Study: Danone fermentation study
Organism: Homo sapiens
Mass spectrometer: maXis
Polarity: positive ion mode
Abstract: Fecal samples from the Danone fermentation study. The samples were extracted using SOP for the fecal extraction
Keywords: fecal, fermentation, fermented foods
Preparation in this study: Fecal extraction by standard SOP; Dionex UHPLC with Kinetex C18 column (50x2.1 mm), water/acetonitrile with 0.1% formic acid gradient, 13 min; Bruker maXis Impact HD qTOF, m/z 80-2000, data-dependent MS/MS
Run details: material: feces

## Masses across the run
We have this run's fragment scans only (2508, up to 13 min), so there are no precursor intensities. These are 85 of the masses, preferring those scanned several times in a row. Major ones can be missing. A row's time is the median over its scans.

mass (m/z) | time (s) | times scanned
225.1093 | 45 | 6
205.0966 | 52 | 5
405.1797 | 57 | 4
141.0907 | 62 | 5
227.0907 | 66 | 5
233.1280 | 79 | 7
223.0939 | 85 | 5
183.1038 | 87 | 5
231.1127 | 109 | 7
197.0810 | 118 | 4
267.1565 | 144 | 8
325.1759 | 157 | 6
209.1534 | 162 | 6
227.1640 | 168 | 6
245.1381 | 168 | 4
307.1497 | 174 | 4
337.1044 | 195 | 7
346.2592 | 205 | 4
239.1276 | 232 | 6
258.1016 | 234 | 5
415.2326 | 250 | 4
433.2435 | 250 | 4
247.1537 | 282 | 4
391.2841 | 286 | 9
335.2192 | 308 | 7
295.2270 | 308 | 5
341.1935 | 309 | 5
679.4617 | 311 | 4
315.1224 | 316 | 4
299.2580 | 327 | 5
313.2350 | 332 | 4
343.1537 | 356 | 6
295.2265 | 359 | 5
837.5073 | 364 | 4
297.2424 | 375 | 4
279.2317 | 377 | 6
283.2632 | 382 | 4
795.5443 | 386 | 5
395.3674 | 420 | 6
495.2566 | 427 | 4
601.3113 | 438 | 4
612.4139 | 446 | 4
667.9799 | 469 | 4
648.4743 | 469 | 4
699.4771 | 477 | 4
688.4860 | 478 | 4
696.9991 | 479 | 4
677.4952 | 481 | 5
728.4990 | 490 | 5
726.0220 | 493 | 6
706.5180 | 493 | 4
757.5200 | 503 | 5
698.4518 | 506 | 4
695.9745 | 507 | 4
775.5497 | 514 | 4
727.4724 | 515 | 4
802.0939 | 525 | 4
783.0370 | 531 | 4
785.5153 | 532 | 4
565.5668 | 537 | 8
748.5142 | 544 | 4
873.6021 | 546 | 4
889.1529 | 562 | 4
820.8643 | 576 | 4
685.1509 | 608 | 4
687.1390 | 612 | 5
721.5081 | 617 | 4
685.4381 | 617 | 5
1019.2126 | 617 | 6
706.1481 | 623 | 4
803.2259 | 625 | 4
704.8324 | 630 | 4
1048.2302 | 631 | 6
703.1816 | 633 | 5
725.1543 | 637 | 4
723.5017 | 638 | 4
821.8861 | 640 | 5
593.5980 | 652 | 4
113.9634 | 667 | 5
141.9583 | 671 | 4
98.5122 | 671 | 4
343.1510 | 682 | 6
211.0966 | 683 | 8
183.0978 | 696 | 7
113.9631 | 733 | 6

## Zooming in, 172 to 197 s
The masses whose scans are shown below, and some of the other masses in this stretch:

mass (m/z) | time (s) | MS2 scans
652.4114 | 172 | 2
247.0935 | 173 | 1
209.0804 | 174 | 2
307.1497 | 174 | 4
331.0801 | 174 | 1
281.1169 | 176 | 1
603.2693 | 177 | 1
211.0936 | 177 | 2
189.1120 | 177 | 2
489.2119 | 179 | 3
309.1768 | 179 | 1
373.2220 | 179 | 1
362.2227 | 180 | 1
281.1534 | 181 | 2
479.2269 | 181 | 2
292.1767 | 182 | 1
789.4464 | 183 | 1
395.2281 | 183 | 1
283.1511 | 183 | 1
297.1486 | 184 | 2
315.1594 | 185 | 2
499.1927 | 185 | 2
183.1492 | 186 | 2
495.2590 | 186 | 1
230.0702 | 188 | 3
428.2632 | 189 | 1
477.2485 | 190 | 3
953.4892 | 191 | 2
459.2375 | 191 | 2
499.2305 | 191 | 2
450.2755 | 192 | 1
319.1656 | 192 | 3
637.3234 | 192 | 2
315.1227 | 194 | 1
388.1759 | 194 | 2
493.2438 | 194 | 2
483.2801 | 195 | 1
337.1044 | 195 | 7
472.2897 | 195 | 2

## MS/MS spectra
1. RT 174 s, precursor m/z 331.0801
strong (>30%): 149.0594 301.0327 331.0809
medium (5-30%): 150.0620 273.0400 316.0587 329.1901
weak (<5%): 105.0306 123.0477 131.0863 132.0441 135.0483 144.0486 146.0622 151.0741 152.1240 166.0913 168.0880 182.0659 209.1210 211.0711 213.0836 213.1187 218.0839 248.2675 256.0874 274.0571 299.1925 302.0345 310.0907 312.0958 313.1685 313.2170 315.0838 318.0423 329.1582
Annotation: Best ion formula, uncertain: C17H15O7+. May be an in-source fragment. Estimated probability 0.62.
Annotated peaks:
331.0809: C17H15O7+ precursor
301.0327: C15H9O7+ (loss of C2H6)
273.0400: C14H9O6+ (loss of C3H6O)
149.0594: C9H9O2+

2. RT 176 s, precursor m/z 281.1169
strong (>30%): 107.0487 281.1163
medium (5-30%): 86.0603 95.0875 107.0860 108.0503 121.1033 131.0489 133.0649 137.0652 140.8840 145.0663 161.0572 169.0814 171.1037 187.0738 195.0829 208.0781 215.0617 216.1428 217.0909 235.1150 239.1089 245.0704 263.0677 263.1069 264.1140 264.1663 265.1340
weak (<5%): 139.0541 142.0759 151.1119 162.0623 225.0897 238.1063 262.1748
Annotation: Composition C18H17O3+; not identified further.

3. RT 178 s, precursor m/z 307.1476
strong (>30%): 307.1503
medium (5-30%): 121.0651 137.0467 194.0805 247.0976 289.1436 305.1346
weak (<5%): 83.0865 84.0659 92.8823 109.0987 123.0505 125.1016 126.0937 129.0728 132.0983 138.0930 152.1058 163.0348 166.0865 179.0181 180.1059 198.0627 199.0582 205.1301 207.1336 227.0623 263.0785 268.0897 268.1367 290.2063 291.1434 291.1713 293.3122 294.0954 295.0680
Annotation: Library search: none. No formula scored well. By mass alone: 166.0865 C9H12NO2+, 121.0651 C8H9O+.

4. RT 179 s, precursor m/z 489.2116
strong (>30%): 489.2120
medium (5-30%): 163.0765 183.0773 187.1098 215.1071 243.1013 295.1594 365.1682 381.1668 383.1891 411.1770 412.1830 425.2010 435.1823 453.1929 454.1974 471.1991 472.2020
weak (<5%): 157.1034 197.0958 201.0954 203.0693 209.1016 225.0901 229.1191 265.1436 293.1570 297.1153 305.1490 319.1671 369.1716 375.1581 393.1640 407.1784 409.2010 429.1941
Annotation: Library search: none. No formula scored well. Neutral losses: H2O to 471.1991.

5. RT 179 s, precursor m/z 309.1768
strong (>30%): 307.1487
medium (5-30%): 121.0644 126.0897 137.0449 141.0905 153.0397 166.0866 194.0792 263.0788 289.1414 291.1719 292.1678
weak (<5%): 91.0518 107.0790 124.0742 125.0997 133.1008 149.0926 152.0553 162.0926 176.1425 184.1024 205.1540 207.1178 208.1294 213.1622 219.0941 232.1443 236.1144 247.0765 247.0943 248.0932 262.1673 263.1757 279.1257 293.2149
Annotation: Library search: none. No formula scored well. By mass alone: 141.0905 C8H13O2+.

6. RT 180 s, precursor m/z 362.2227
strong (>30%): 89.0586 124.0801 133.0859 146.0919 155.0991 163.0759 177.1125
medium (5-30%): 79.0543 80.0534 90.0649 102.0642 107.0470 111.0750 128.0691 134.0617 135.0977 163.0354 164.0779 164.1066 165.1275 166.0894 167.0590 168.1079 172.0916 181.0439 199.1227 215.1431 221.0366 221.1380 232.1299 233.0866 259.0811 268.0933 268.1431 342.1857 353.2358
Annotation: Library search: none. No formula scored well. By mass alone: 165.1275 C11H17O+, 164.1066 C10H14NO+, 146.0919 C5H12N3O2+, 133.0859 C6H13O3+, 79.0543 C6H7+.

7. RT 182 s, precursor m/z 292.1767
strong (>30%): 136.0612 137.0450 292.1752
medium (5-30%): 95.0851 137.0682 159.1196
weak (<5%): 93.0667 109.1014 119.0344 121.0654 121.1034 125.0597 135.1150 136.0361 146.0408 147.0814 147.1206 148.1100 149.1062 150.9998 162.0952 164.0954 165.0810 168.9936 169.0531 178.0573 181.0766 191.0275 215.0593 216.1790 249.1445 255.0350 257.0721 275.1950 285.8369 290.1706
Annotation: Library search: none. Ranked ion formulas (unconfirmed): C14H22N5O2+, score 0.18. By mass alone: 136.0612 C5H6N5+, 109.1014 C8H13+, 95.0851 C7H11+.

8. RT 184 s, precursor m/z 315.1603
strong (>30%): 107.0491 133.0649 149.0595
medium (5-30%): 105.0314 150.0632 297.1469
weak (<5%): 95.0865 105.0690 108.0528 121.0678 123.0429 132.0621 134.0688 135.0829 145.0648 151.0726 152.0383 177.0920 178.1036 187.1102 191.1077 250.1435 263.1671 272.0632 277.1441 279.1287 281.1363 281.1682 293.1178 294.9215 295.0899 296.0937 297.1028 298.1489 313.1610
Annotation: Likely Platyphyllonol, O=C(CCc1ccc(O)cc1)CC(O)CCc1ccc(O)cc1 or a close isomer (C19H22O4, [M+H]+). Estimated probability 0.83. Class: Diarylheptanoids.
Annotated peaks:
297.1469: C19H21O3+ (loss of H2O)
149.0595: C9H9O2+
133.0649: C9H9O+
107.0491: C7H7O+
Possible structures for C19H22O4 [M+H]+ (probability):
Platyphyllonol, O=C(CCc1ccc(O)cc1)CC(O)CCc1ccc(O)cc1 (0.36)
something else (0.64)

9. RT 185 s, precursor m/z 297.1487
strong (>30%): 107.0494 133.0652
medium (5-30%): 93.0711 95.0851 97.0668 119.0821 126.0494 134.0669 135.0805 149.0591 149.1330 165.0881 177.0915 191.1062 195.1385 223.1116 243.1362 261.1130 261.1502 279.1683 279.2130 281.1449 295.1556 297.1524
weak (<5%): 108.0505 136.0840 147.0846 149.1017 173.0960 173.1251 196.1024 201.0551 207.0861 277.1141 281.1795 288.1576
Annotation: Comes out with scan 8, and the two masses fit one molecule, C19H22O4, as [M+H]+ there and [M+H-H2O]+ here. That would make the ion C19H21O3+.
Annotated peaks:
223.1116: C16H15O+ (loss of C3H6O2)
201.0551: C12H9O3+ (loss of C7H12)
191.1062: C12H15O2+
177.0915: C11H13O2+
173.0960: C12H13O+
149.1330: C11H17+
149.0591: C9H9O2+
135.0805: C9H11O+
133.0652: C9H9O+
107.0494: C7H7O+
95.0851: C7H11+

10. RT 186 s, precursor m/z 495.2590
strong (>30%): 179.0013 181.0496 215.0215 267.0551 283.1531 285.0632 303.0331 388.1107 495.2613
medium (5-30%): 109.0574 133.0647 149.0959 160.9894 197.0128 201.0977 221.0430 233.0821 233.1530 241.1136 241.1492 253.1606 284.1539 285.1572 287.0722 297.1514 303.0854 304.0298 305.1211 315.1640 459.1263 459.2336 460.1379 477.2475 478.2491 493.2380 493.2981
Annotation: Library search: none. No formula scored well. Neutral losses: H2O to 477.2475. By mass alone: 149.0959 C10H13O+.

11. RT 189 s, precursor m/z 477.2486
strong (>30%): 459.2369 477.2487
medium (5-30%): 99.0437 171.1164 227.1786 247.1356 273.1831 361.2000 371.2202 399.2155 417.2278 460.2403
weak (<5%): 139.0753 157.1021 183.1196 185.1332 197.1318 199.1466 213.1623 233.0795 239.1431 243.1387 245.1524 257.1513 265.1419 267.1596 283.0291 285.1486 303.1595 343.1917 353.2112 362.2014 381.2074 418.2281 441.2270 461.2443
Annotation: Ion C26H37O8+, likely [M+H]+ of C26H36O8; structure open. Estimated probability 0.91.
Annotated peaks:
477.2487: C26H37O8+ precursor
459.2369: C26H35O7+ (loss of H2O)
441.2270: C26H33O6+ (loss of 2 H2O)
417.2278: C24H33O6+ (loss of C2H4O2)
399.2155: C24H31O5+ (loss of C2H6O3)
371.2202: C23H31O4+
361.2000: C21H29O5+
303.1595: C18H23O4+
267.1596: C15H23O4+
265.1419: C15H21O4+
245.1524: C16H21O2+
233.0795: C13H13O4+
227.1786: C17H23+
197.1318: C15H17+
171.1164: C13H15+
99.0437: C5H7O2+

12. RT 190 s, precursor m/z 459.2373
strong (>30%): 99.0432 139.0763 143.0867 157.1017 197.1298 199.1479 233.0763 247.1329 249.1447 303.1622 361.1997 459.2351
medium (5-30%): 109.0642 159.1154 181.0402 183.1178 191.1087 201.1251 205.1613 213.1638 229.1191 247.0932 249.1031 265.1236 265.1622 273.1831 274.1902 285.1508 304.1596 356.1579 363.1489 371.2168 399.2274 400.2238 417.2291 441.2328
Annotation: Comes out with scan 11, and together they fit one molecule, C26H36O8, as [M+H]+ there and [M+H-H2O]+ here. So this ion is probably C26H35O7+.

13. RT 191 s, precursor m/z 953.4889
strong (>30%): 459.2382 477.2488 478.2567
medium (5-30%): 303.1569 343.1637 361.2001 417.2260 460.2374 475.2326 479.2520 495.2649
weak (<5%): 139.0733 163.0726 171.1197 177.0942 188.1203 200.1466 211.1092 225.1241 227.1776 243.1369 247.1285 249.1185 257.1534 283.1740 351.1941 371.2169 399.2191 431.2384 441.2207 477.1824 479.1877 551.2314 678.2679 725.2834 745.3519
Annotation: Elutes with scan 11, and together they fit one molecule, C26H36O8, as [M+H]+ there and [2M+H]+ here. So this ion is probably C52H73O16+.
Annotated peaks:
478.2567: C26H38O8+•
477.2488: C26H37O8+
475.2326: C26H35O8+
460.2374: C33H32O2+•
459.2382: C26H35O7+
441.2207: C33H29O+
417.2260: C24H33O6+
361.2001: C21H29O5+

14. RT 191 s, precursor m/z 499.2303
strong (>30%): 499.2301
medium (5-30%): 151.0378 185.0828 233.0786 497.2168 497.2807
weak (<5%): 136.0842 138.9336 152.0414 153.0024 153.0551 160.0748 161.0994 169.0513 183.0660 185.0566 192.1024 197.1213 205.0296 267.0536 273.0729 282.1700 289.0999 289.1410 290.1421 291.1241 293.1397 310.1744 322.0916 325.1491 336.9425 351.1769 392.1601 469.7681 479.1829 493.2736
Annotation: Comes out with scan 11, and the two masses fit one molecule, C26H36O8, as [M+H]+ there and [M+Na]+ here. That would make the ion C26H36NaO8+.

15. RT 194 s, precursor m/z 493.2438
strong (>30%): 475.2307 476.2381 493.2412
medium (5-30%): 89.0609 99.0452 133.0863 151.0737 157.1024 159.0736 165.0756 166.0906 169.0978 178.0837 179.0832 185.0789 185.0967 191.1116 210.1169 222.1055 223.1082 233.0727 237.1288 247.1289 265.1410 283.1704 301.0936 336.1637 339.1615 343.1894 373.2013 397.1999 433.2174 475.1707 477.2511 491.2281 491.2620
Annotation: Best ion formula, uncertain: C26H37O9+. This scan alone may not settle the call.

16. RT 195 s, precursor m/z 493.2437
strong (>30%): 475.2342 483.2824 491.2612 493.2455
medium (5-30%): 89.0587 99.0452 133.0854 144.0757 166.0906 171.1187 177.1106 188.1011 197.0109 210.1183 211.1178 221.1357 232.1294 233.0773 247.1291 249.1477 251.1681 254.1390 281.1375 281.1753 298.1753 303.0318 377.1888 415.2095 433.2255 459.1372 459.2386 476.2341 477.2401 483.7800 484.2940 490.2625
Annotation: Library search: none. No formula scored well. Neutral losses: H2O to 475.2342. By mass alone: 133.0854 C6H13O3+.

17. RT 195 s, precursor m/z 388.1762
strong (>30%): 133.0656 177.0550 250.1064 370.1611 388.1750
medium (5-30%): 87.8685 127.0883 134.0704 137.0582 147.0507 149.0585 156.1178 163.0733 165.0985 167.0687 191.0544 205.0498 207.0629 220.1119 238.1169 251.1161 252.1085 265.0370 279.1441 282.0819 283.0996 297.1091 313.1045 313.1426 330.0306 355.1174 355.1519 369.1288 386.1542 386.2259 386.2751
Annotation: Best ion formula, uncertain: C21H26NO6+.

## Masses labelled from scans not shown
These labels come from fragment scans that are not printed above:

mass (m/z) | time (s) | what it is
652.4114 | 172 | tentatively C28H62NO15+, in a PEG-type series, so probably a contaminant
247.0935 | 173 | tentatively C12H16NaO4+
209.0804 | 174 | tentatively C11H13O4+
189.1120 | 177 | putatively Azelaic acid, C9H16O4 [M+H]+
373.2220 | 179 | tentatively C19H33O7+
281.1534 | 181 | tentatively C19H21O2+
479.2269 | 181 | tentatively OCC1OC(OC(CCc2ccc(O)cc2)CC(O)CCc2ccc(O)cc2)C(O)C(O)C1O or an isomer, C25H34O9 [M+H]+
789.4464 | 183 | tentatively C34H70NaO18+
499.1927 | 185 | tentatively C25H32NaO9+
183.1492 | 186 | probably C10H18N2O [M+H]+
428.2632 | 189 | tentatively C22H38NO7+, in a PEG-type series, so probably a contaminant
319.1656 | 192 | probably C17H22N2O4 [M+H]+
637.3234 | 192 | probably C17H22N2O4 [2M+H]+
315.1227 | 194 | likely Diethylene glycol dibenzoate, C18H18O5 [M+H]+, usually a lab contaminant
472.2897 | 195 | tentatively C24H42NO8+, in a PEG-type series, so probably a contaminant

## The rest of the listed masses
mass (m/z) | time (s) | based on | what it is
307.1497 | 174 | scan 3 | unassigned
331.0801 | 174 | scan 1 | tentatively C17H15O7+
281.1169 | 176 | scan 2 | probably C18H17O3+
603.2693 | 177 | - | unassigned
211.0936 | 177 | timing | probably [M+Na]+ of the molecule that gives 189.1120 (putatively Azelaic acid)
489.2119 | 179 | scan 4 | unassigned
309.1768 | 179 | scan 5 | unassigned
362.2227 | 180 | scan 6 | unassigned
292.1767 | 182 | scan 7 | unassigned
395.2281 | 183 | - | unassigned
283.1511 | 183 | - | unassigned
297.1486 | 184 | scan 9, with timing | probably [M+H-H2O]+ of the molecule that gives 315.1594 (likely Platyphyllonol or an isomer)
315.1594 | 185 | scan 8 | likely Platyphyllonol or an isomer, C19H22O4 [M+H]+
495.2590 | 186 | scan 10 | unassigned
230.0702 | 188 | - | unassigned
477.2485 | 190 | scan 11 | probably C26H36O8 [M+H]+
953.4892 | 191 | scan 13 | tentatively C52H73O16+
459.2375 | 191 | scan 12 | tentatively C26H35O7+
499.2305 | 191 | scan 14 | tentatively C26H36NaO8+
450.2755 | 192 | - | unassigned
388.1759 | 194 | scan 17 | tentatively C21H26NO6+
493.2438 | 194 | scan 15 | tentatively C26H37O9+
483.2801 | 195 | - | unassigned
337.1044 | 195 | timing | probably [M+Na]+ of the molecule that gives 315.1227 (likely Diethylene glycol dibenzoate), usually a lab contaminant

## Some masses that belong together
- At 177 s, 2 masses probably come from one molecule, putatively Azelaic acid (C9H16O4): 189.1120 [M+H]+ and 211.0936 [M+Na]+.
- At 185 s, 2 masses probably come from one molecule, likely Platyphyllonol or an isomer (C19H22O4): 315.1594 [M+H]+ and 297.1486 [M+H-H2O]+.
- At 194 s, 2 masses probably come from one molecule, likely Diethylene glycol dibenzoate (C18H18O5), usually a lab contaminant: 315.1227 [M+H]+ and 337.1044 [M+Na]+.